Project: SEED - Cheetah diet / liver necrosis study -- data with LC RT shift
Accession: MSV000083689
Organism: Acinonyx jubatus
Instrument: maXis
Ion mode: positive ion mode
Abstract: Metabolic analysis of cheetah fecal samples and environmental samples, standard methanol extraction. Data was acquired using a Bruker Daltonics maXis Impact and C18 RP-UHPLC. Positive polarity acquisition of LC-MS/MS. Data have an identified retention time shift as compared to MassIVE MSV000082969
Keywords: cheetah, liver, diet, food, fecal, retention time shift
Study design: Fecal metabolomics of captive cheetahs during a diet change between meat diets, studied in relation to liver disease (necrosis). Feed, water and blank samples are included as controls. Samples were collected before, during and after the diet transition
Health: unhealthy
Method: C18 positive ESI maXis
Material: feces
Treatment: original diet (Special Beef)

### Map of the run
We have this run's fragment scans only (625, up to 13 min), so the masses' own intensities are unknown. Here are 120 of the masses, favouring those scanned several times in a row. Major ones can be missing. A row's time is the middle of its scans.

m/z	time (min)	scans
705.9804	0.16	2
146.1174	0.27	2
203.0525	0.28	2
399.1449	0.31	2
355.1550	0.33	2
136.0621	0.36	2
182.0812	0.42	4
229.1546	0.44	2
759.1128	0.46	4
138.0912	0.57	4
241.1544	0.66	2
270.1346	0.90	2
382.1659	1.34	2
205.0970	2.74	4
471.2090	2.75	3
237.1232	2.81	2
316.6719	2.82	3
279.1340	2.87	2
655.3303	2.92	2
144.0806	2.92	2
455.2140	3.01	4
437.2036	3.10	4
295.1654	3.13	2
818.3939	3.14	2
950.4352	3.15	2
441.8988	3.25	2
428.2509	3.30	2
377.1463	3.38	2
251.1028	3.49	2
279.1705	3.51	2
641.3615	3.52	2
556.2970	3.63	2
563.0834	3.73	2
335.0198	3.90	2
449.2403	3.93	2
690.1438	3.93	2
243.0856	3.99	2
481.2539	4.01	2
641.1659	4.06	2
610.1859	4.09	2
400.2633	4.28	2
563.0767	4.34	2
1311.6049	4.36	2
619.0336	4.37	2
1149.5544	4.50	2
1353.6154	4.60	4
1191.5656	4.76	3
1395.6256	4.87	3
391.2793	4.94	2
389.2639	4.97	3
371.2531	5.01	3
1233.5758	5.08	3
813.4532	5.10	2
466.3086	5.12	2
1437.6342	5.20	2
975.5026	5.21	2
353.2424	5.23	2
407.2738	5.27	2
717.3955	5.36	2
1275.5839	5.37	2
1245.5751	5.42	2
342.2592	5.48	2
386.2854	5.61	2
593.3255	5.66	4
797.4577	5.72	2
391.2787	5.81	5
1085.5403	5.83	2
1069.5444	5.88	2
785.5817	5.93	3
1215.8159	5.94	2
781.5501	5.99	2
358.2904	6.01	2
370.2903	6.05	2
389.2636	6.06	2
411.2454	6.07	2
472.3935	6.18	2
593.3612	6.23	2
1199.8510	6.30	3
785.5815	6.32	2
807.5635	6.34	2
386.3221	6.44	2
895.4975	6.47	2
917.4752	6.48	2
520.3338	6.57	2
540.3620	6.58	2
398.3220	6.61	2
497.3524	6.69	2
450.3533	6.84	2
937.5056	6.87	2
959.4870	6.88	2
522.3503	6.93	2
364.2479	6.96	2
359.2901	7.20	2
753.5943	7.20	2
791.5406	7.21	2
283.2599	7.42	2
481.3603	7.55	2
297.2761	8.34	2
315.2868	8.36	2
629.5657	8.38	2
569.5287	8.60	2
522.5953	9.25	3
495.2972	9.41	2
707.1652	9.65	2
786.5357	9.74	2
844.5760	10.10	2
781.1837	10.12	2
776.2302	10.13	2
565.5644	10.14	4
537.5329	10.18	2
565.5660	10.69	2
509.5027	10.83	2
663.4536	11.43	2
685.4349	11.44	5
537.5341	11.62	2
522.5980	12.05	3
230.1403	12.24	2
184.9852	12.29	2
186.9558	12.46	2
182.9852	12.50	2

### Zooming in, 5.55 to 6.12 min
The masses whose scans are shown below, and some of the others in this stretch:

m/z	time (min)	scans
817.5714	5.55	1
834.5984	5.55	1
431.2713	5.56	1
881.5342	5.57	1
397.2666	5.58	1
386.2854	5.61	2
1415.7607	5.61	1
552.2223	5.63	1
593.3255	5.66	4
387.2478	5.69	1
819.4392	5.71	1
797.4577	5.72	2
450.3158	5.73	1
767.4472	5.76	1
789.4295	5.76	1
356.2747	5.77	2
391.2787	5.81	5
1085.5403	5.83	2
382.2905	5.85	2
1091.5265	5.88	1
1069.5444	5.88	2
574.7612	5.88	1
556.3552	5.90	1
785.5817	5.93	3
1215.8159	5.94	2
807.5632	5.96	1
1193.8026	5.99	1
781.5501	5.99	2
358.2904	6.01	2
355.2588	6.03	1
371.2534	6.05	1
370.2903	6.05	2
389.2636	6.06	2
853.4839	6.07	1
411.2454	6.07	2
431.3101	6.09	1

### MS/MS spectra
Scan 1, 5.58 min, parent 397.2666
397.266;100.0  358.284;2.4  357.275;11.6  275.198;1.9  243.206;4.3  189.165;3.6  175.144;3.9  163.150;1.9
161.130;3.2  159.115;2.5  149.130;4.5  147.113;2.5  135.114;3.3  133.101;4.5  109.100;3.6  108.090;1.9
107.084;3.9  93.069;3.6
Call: Best ion formula, uncertain: C24H38NaO3+. A better scan would help confirm this.
Annotated peaks:
397.266 = precursor
189.165 = C14H21+
133.101 = C10H13+
109.100 = C8H13+
93.069 = C7H9+

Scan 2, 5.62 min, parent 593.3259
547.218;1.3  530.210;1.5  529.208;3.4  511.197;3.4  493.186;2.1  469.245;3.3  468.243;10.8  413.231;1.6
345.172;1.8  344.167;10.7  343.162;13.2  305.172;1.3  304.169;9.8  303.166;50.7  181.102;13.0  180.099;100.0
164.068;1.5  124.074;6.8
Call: Best ion formula, uncertain: C33H45N4O6+. A better scan would help confirm this.
Annotated peaks:
468.243 = C26H34N3O5+
Candidates for C33H44N4O6 [M+H]+, with the chance of each:
Urobilinogen, CCC1=C(C)C(Cc2[nH]c(Cc3[nH]c(CC4NC(=O)C(C)=C4CC)c(C)c3CCC(=O)O)c(CCC(=O)O)c2C)NC1=O: 43%
CCC1=C(C)C(Cc2[nH]c(Cc3[nH]c(CC4NC(=O)C(CC)=C4C)c(C)c3CCC(=O)O)c(CCC(=O)O)c2C)NC1=O: 4%
other: 53%

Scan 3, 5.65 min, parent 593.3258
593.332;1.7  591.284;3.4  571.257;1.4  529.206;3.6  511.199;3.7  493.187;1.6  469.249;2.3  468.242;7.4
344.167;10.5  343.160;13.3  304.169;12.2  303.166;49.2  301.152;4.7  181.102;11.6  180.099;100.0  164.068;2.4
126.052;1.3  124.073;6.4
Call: Likely formula C33H44N4O6 ([M+H]+, ion C33H45N4O6+). A better scan would help confirm this.
Annotated peaks:
593.332 = precursor
468.242 = C27H34NO6+
Candidates for C33H44N4O6 [M+H]+, with the chance of each:
Urobilinogen, CCC1=C(C)C(Cc2[nH]c(Cc3[nH]c(CC4NC(=O)C(C)=C4CC)c(C)c3CCC(=O)O)c(CCC(=O)O)c2C)NC1=O: 49%
CCC1=C(C)C(Cc2[nH]c(Cc3[nH]c(CC4NC(=O)C(CC)=C4C)c(C)c3CCC(=O)O)c(CCC(=O)O)c2C)NC1=O: 4%
other: 47%

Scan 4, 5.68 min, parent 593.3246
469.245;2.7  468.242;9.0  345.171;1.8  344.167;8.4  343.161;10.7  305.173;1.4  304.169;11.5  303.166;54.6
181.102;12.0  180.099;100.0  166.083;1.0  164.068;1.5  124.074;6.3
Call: Likely formula C33H44N4O6 ([M+H]+, ion C33H45N4O6+). A better scan would help confirm this.
Annotated peaks:
468.242 = C26H34N3O5+
Candidates for C33H44N4O6 [M+H]+, with the chance of each:
Urobilinogen, CCC1=C(C)C(Cc2[nH]c(Cc3[nH]c(CC4NC(=O)C(C)=C4CC)c(C)c3CCC(=O)O)c(CCC(=O)O)c2C)NC1=O: 34%
CCC1=C(C)C(Cc2[nH]c(Cc3[nH]c(CC4NC(=O)C(CC)=C4C)c(C)c3CCC(=O)O)c(CCC(=O)O)c2C)NC1=O: 10%
other: 56%

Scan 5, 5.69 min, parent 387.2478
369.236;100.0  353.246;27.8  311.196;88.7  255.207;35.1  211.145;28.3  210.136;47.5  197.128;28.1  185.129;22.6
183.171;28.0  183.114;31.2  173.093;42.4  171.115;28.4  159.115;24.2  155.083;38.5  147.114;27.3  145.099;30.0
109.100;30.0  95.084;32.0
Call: Ion formula C24H35O4+; adduct and structure open. A better scan would help confirm this.

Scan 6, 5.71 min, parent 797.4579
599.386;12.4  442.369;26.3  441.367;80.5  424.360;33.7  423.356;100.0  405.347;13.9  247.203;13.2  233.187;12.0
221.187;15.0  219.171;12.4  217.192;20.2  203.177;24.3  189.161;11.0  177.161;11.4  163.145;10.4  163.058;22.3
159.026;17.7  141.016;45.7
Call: Tentatively Soyasaponin III, CC1(C)CC(O)C2(C)CCC3(C)C(=CCC4C5(C)CCC(OC6OC(C(=O)O)C(O)C(O)C6OC6OC(CO)C(O)C(O)C6O)C(C)(CO)C5CCC43C)C2C1 or a related isomer (C42H68O14, [M+H]+). Class: Prenol lipids.
Annotated peaks:
599.386 = C36H55O7+
441.367 = C30H49O2+
423.356 = C30H47O+
405.347 = C30H45+
247.203 = C17H27O+
233.187 = C16H25O+
221.187 = C15H25O+
219.171 = C15H23O+
217.192 = C16H25+
203.177 = C15H23+
189.161 = C14H21+
177.161 = C13H21+
163.058 = C6H11O5+
141.016 = C6H5O4+

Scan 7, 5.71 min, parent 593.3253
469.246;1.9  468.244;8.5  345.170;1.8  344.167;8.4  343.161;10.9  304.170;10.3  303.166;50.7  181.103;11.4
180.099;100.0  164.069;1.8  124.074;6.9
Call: Likely formula C33H44N4O6 ([M+H]+, ion C33H45N4O6+). A better scan would help confirm this.
Annotated peaks:
468.244 = C26H34N3O5+
Candidates for C33H44N4O6 [M+H]+, with the chance of each:
Urobilinogen, CCC1=C(C)C(Cc2[nH]c(Cc3[nH]c(CC4NC(=O)C(C)=C4CC)c(C)c3CCC(=O)O)c(CCC(=O)O)c2C)NC1=O: 45%
CCC1=C(C)C(Cc2[nH]c(Cc3[nH]c(CC4NC(=O)C(CC)=C4C)c(C)c3CCC(=O)O)c(CCC(=O)O)c2C)NC1=O: 4%
other: 51%

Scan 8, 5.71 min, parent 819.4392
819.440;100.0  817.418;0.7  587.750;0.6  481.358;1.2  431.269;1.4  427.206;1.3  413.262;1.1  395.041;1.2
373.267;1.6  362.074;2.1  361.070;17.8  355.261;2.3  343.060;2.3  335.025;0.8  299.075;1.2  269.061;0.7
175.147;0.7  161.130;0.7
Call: Comes out with scan 6, and together they fit one molecule, C42H68O14, as [M+H]+ there and [M+Na]+ here. So this ion is probably C42H68NaO14+.
Annotated peaks:
819.440 = precursor
481.358 = C30H50NaO3+
373.267 = C22H38NaO3+
335.025 = C11H11O12+
Candidates for C42H68O14 [M+Na]+, with the chance of each:
Soyasaponin III, CC1(C)CC(O)C2(C)CCC3(C)C(=CCC4C5(C)CCC(OC6OC(C(=O)O)C(O)C(O)C6OC6OC(CO)C(O)C(O)C6O)C(C)(CO)C5CCC43C)C2C1: 37%
CC1(C)CC2C3=CCC4C5(C)CCC(OC6OC(C(=O)O)C(O)C(O)C6OC6OC(CO)C(O)C(O)C6O)C(C)(CO)C5CCC4(C)C3(C)CCC2(C)CC1O: 6%
CC1(C)CCC2(C(=O)O)CCC3(C)C(CCC4C5(C)CCCC(C)(OC6OC(C(=O)O)C(O)C(O)C6OC6OC(CO)C(O)C(O)C6O)C5CCC43C)C2(C)C1: 4%
other: 53%

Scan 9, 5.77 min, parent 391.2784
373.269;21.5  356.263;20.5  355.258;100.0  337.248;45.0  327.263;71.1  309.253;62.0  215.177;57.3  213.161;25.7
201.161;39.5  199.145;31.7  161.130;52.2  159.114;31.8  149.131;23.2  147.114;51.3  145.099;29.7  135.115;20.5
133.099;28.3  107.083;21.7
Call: Ranked ion formulas (unconfirmed): C19H39N2O6+, score 0.60. The first would be C19H38N2O6 as [M+H]+. Assuming C19H39N2O6+: assigned product ions: 373.269 C19H37N2O5+, 355.258 C19H35N2O4+, 337.248 C19H33N2O3+, 327.263 C18H35N2O3+, 309.253 C18H33N2O2+, 201.161 C10H21N2O2+, 159.114 C12H15+, 149.131 C11H17+, 145.099 C11H13+, 135.115 C10H15+, 133.099 C10H13+. Losses from the precursor: H2O to 373.269, 2 H2O to 355.258, 3 H2O to 337.248, CH2O2 + H2O to 327.263.

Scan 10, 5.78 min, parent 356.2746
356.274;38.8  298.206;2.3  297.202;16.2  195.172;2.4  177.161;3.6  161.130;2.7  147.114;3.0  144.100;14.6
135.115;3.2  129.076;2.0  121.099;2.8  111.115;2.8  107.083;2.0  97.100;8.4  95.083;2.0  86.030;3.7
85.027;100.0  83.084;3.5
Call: Ion formula C20H38NO4+; adduct and structure open. Class: Fatty Acyls.
Annotated peaks:
356.274 = precursor
297.202 = C17H29O4+
144.100 = C7H14NO2+
97.100 = C7H13+
85.027 = C4H5O2+

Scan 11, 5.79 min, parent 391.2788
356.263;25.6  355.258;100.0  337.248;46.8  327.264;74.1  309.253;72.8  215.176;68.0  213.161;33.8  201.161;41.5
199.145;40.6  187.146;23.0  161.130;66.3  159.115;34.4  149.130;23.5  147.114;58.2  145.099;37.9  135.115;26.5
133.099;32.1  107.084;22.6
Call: Likely formula C24H38O4 ([M+H]+, ion C24H39O4+). A better scan would help confirm this.
Annotated peaks:
355.258 = C24H35O2+
337.248 = C24H33O+
327.264 = C23H35O+
309.253 = C23H33+
215.176 = C16H23+
213.161 = C16H21+
201.161 = C15H21+
199.145 = C15H19+
187.146 = C14H19+
161.130 = C12H17+
159.115 = C12H15+
149.130 = C11H17+
147.114 = C11H15+
145.099 = C11H13+
135.115 = C10H15+
133.099 = C10H13+
107.084 = C8H11+

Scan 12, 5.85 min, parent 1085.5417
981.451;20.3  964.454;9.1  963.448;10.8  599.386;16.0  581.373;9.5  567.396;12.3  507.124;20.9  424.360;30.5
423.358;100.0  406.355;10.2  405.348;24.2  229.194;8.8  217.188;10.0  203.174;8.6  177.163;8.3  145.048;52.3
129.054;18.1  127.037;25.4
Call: Tentatively CC1=C(O)C(=O)CC(OC2CC(C)(C)CC3C4=CCC5C6(C)CCC(OC7OC(C(=O)O)C(O)C(O)C7OC7OC(CO)C(O)C(O)C7OC7OC(CO)C(O)C(O)C7O)C(C)(CO)C6CCC5(C)C4(C)CCC23C)O1 or a related isomer (C54H84O22, [M+H]+).
Annotated peaks:
963.448 = C45H71O22+
599.386 = C36H55O7+
423.358 = C30H47O+
405.348 = C30H45+
229.194 = C17H25+
177.163 = C13H21+
145.048 = C6H9O4+
129.054 = C6H9O3+
127.037 = C6H7O3+

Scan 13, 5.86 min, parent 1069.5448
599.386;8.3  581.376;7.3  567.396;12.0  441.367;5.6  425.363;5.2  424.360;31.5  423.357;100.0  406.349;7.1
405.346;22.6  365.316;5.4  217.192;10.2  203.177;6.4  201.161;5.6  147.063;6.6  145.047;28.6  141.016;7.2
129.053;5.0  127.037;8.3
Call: Likely Soyasaponin bg, CC1=C(O)C(=O)CC(OC2CC(C)(C)CC3C4=CCC5C6(C)CCC(OC7OC(C(=O)O)C(O)C(O)C7OC7OC(CO)C(O)C(O)C7OC7OC(C)C(O)C(O)C7O)C(C)(CO)C6CCC5(C)C4(C)CCC23C)O1 or a close isomer (C54H84O21, [M+H]+).
Annotated peaks:
599.386 = C36H55O7+
441.367 = C30H49O2+
423.357 = C30H47O+
405.346 = C30H45+
365.316 = C27H41+
217.192 = C16H25+
203.177 = C15H23+
201.161 = C15H21+
147.063 = C6H11O4+
145.047 = C6H9O4+
141.016 = C6H5O4+
129.053 = C6H9O3+
127.037 = C6H7O3+

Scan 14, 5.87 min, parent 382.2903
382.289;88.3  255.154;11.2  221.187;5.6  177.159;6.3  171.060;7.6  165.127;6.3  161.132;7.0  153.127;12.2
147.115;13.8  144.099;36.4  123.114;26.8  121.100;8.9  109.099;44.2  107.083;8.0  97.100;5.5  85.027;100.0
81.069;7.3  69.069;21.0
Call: Ion formula C22H40NO4+; adduct and structure open. A better scan would help confirm this.
Annotated peaks:
382.289 = precursor
221.187 = C15H25O+
165.127 = C11H17O+
161.132 = C12H17+
153.127 = C10H17O+
147.115 = C11H15+
121.100 = C9H13+
109.099 = C8H13+
107.083 = C8H11+
97.100 = C7H13+
85.027 = C4H5O2+
81.069 = C6H9+
69.069 = C5H9+

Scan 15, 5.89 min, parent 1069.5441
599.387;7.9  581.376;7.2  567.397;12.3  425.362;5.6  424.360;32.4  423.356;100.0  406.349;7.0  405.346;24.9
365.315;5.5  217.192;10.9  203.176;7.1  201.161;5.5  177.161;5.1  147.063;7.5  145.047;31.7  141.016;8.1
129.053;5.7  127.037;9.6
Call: Likely Soyasaponin bg, CC1=C(O)C(=O)CC(OC2CC(C)(C)CC3C4=CCC5C6(C)CCC(OC7OC(C(=O)O)C(O)C(O)C7OC7OC(CO)C(O)C(O)C7OC7OC(C)C(O)C(O)C7O)C(C)(CO)C6CCC5(C)C4(C)CCC23C)O1 or a close isomer (C54H84O21, [M+H]+).
Annotated peaks:
599.387 = C36H55O7+
423.356 = C30H47O+
405.346 = C30H45+
365.315 = C27H41+
217.192 = C16H25+
201.161 = C15H21+
177.161 = C13H21+
147.063 = C6H11O4+
145.047 = C6H9O4+
141.016 = C6H5O4+
129.053 = C6H9O3+
127.037 = C6H7O3+

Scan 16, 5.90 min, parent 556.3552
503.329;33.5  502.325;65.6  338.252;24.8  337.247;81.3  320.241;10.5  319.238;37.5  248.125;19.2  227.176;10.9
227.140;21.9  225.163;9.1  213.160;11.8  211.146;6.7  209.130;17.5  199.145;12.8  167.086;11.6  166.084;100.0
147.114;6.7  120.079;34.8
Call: [M+H]+ of C33H49NO6, probably Phe-CA, CC(CCC(=O)NC(Cc1ccccc1)C(=O)O)C1CCC2C3C(O)CC4CC(O)CCC4(C)C3CC(O)C12C. Class: Steroids and steroid derivatives.
Annotated peaks:
503.329 = C30H47O6+
502.325 = C33H44NO3+
319.238 = C24H31+
248.125 = C14H18NO3+ (*C(C)CCC(=O)NC(Cc1ccccc1)C(=O)O)
227.140 = C16H19O+
225.163 = C17H21+
211.146 = C16H19+
209.130 = C16H17+
120.079 = C8H10N+ phenylalanine immonium
Candidates for C33H49NO6 [M+H]+, with the chance of each:
Phe-CA, CC(CCC(=O)NC(Cc1ccccc1)C(=O)O)C1CCC2C3C(O)CC4CC(O)CCC4(C)C3CC(O)C12C: 80%
other: 20%

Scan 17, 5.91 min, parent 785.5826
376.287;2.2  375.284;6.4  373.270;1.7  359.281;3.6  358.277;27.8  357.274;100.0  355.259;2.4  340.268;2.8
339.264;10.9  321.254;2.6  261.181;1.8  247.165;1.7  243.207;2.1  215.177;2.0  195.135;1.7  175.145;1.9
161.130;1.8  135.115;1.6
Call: Ion formula C48H81O8+; adduct and structure open. A better scan would help confirm this.
Annotated peaks:
375.284 = C24H39O3+
357.274 = C24H37O2+
339.264 = C24H35O+

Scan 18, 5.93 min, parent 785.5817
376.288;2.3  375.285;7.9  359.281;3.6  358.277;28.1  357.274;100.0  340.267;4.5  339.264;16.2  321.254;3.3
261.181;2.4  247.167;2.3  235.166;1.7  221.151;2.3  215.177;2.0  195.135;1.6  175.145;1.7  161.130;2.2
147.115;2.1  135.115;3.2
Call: Ion formula C48H81O8+; adduct and structure open. A better scan would help confirm this.
Annotated peaks:
375.285 = C24H39O3+
357.274 = C24H37O2+
339.264 = C24H35O+

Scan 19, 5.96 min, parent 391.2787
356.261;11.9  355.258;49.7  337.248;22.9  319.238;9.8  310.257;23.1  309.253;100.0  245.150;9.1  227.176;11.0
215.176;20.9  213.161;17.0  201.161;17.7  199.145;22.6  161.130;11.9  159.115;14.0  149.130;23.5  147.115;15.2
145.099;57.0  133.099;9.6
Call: Likely formula C24H38O4 ([M+H]+, ion C24H39O4+). Class: Steroids and steroid derivatives. A better scan would help confirm this.
Annotated peaks:
355.258 = C24H35O2+
337.248 = C24H33O+
319.238 = C24H31+
309.253 = C23H33+
245.150 = C16H21O2+
227.176 = C17H23+
215.176 = C16H23+
213.161 = C16H21+
201.161 = C15H21+
199.145 = C15H19+
161.130 = C12H17+
159.115 = C12H15+
149.130 = C11H17+
147.115 = C11H15+
145.099 = C11H13+
133.099 = C10H13+

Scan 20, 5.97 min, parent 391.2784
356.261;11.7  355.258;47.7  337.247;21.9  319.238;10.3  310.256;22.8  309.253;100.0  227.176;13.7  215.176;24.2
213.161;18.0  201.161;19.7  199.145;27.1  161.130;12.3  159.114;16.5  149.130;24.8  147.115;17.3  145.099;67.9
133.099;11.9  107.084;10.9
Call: Losses from the precursor: 2 H2O to 355.258, 3 H2O to 337.247.

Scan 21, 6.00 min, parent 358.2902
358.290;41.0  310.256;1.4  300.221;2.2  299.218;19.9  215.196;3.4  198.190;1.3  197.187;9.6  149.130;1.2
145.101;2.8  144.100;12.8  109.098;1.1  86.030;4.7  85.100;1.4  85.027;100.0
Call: Ion formula C20H40NO4+; adduct and structure open. Class: Fatty Acyls.
Annotated peaks:
358.290 = precursor
299.218 = C17H31O4+
144.100 = C7H14NO2+
85.027 = C4H5O2+

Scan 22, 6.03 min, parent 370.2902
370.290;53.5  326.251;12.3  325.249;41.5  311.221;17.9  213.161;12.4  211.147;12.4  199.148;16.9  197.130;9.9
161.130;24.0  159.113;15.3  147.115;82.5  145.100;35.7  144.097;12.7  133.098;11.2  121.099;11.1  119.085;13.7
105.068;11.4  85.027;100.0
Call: Ion formula C21H40NO4+; adduct and structure open.
Annotated peaks:
370.290 = precursor
311.221 = C18H31O4+
199.148 = C15H19+
197.130 = C15H17+
161.130 = C12H17+
147.115 = C11H15+
145.100 = C11H13+
121.099 = C9H13+
119.085 = C9H11+
105.068 = C8H9+
85.027 = C4H5O2+

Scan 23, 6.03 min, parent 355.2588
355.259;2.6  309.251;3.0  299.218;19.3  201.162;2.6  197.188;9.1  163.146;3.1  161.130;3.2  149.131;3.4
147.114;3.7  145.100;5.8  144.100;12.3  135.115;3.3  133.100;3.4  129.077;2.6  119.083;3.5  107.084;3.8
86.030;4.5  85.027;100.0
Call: Ion formula C24H35O2+; adduct and structure open. A better scan would help confirm this.
Annotated peaks:
355.259 = precursor
197.188 = C13H25O+
145.100 = C11H13+
85.027 = C4H5O2+
Candidates, with the chance of each:
12-Ketolithocholic acid, CC(CCC(=O)O)C1CCC2C3CCC4CC(O)CCC4(C)C3CC(=O)C12C as [M+H-2H2O]+: 39%
CC(C=CC(=O)O)C1CCC2C3CCC4CCCCC4(C)C3CC(=O)C12C as [M+H-H2O]+: 7%
7beta-Hydroxy-12-oxo-5beta-cholan-24-oic Acid, CC(CCC(=O)O)C1CCC2C3C(O)CC4CCCCC4(C)C3CC(=O)C12C as [M+H-2H2O]+: 5%
CC(CCC(=O)O)C1CCC2C3=CCC4C=CCCC4(C)C3C=CC21C as [M+H]+: 3%
other: 46%

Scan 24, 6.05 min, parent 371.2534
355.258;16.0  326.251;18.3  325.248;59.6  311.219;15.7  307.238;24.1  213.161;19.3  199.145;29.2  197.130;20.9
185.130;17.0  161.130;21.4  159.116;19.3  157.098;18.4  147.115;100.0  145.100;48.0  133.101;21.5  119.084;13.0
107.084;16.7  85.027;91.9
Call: Best ion formula, uncertain: C24H35O3+. A better scan would help confirm this.
Annotated peaks:
325.248 = C23H33O+
307.238 = C23H31+
213.161 = C16H21+
199.145 = C15H19+
197.130 = C15H17+
185.130 = C14H17+
161.130 = C12H17+
159.116 = C12H15+
147.115 = C11H15+
145.100 = C11H13+
133.101 = C10H13+
119.084 = C9H11+
107.084 = C8H11+
85.027 = C4H5O2+

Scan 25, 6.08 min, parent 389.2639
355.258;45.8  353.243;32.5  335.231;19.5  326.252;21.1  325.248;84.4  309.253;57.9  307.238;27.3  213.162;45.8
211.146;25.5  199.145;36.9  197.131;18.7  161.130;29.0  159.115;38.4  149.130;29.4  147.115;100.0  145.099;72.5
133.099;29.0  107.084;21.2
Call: [M+H]+ of C24H36O4; best candidate, uncertain: 3,12-Diketocholanic acid, CC(CCC(=O)O)C1CCC2C3CCC4CC(=O)CCC4(C)C3CC(=O)C12C. Class: Steroids and steroid derivatives. A better scan would help confirm this.
Annotated peaks:
353.243 = C24H33O2+
325.248 = C23H33O+
307.238 = C23H31+
213.162 = C16H21+
211.146 = C16H19+
197.131 = C15H17+
161.130 = C12H17+
159.115 = C12H15+
147.115 = C11H15+
145.099 = C11H13+
133.099 = C10H13+
107.084 = C8H11+
Candidates for C24H36O4 [M+H]+, with the chance of each:
3,12-Diketocholanic acid, CC(CCC(=O)O)C1CCC2C3CCC4CC(=O)CCC4(C)C3CC(=O)C12C: 62%
7,12-Dioxo-5beta-cholan-24-oic acid, CC(CCC(=O)O)C1CCC2C3C(=O)CC4CCCCC4(C)C3CC(=O)C12C: 3%
other: 35%

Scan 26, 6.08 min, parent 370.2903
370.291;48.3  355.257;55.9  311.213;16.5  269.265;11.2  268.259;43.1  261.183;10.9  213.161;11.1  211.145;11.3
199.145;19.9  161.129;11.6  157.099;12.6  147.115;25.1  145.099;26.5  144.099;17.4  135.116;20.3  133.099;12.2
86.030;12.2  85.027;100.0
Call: Ion formula C21H40NO4+; adduct and structure open. A better scan would help confirm this.

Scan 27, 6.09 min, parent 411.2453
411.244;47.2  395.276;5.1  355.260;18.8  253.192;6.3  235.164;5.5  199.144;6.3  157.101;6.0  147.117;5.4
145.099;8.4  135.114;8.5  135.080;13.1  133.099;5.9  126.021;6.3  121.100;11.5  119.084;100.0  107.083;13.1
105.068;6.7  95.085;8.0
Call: Appears at about the same time as scan 25, and together they fit one molecule, C24H36O4, as [M+H]+ there and [M+Na]+ here. [M+Na]+ of C24H36O4; best candidate, uncertain: 3,12-Diketocholanic acid, CC(CCC(=O)O)C1CCC2C3CCC4CC(=O)CCC4(C)C3CC(=O)C12C. Class: Steroids and steroid derivatives. A better scan would help confirm this.
Annotated peaks:
235.164 = C13H24NaO2+
157.101 = C12H13+
147.117 = C11H15+
135.080 = C9H11O+
95.085 = C7H11+
Candidates for C24H36O4 [M+Na]+, with the chance of each:
3,12-Diketocholanic acid, CC(CCC(=O)O)C1CCC2C3CCC4CC(=O)CCC4(C)C3CC(=O)C12C: 53%
CC(C=CC(=O)O)C1CCC2C3C(=O)CC4CC(O)CCC4(C)C3CCC12C: 5%
other: 42%

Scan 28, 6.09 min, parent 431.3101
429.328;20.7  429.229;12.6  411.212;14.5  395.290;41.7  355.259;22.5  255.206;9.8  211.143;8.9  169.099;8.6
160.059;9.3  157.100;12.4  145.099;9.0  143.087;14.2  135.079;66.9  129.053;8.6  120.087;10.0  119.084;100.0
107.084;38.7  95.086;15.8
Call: Ion formula C27H43O4+; adduct and structure open. Class: Steroids and steroid derivatives. A better scan would help confirm this.
Annotated peaks:
395.290 = C27H39O2+
355.259 = C24H35O2+
169.099 = C13H13+
157.100 = C12H13+
143.087 = C11H11+
135.079 = C9H11O+
129.053 = C6H9O3+
119.084 = C9H11+
107.084 = C8H11+
95.086 = C7H11+
Candidates, with the chance of each:
CC(CCCC(C)C1CCC2C3C(O)CC4CC(O)C(O)CC4(C)C3CC(O)C12C)C(=O)O as [M+H-2H2O]+: 11%
CC1=C(CCC(C)CO)OC2CC3C4CCC5CC(O)CCC5(C)C4CC(=O)C3(C)C12 as [M+H]+: 4%
other: 85%

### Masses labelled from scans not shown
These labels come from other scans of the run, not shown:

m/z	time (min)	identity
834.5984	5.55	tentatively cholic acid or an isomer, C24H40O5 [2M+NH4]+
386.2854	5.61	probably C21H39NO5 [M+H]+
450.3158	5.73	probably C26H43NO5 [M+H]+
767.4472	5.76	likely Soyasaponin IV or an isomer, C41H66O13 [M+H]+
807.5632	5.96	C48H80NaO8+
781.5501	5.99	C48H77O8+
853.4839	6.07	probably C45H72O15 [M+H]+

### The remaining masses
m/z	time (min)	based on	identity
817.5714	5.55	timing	probably [2M+H]+ of the molecule that gives 834.5984 (tentatively cholic acid or an isomer)
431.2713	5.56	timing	probably [M+Na]+ of the molecule that gives 834.5984 (tentatively cholic acid or an isomer)
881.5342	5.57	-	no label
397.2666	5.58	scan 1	tentatively C24H38NaO3+
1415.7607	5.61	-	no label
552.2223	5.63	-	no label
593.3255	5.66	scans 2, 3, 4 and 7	probably C33H44N4O6 [M+H]+
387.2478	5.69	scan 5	probably C24H35O4+
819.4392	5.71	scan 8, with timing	probably [M+Na]+ of the molecule that gives 797.4577 (tentatively Soyasaponin III or an isomer)
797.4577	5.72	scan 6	tentatively Soyasaponin III or an isomer, C42H68O14 [M+H]+
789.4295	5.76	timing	probably [M+Na]+ of the molecule that gives 767.4472 (likely Soyasaponin IV or an isomer)
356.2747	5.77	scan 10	C20H38NO4+
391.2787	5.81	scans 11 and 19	probably C24H38O4 [M+H]+
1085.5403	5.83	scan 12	tentatively CC1=C(O)C(=O)CC(OC2CC(C)(C)CC3C4=CCC5C6(C)CCC(OC7OC(C(=O)O)C(O)C(O)C7OC7OC(CO)C(O)C(O)C7OC7OC(CO)C(O)C(O)C7O)C(C)(CO)C6CCC5(C)C4(C)CCC23C)O1 or an isomer, C54H84O22 [M+H]+
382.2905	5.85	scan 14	probably C22H40NO4+
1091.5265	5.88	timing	probably [M+Na]+ of the molecule that gives 1069.5444 (likely Soyasaponin bg or an isomer)
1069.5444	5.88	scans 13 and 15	likely Soyasaponin bg or an isomer, C54H84O21 [M+H]+
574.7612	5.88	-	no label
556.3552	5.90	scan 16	likely Phe-CA, C33H49NO6 [M+H]+
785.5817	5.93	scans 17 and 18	probably C48H81O8+
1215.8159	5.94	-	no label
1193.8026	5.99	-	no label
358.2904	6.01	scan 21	C20H40NO4+
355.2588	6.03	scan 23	probably C24H35O2+
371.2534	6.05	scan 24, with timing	probably [M+H-H2O]+ of the molecule that gives 389.2636 (tentatively 3,12-Diketocholanic acid)
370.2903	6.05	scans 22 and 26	C21H40NO4+
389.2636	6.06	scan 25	tentatively 3,12-Diketocholanic acid, C24H36O4 [M+H]+
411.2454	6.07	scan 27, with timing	probably [M+Na]+ of the molecule that gives 389.2636 (tentatively 3,12-Diketocholanic acid)
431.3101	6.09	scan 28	probably C27H43O4+

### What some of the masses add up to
- At 5.55 min, 3 masses probably come from one molecule, tentatively cholic acid or an isomer (C24H40O5): 834.5984 [2M+NH4]+, 431.2713 [M+Na]+ and 817.5714 [2M+H]+.
- At 5.72 min, 2 masses probably come from one molecule, tentatively Soyasaponin III or an isomer (C42H68O14): 797.4577 [M+H]+ and 819.4392 [M+Na]+.
- At 5.76 min, 2 masses probably come from one molecule, likely Soyasaponin IV or an isomer (C41H66O13): 767.4472 [M+H]+ and 789.4295 [M+Na]+.
- At 5.88 min, 2 masses probably come from one molecule, likely Soyasaponin bg or an isomer (C54H84O21): 1069.5444 [M+H]+ and 1091.5265 [M+Na]+.
- At 6.06 min, 3 masses probably come from one molecule, tentatively 3,12-Diketocholanic acid (C24H36O4): 389.2636 [M+H]+, 411.2454 [M+Na]+ and 371.2534 [M+H-H2O]+.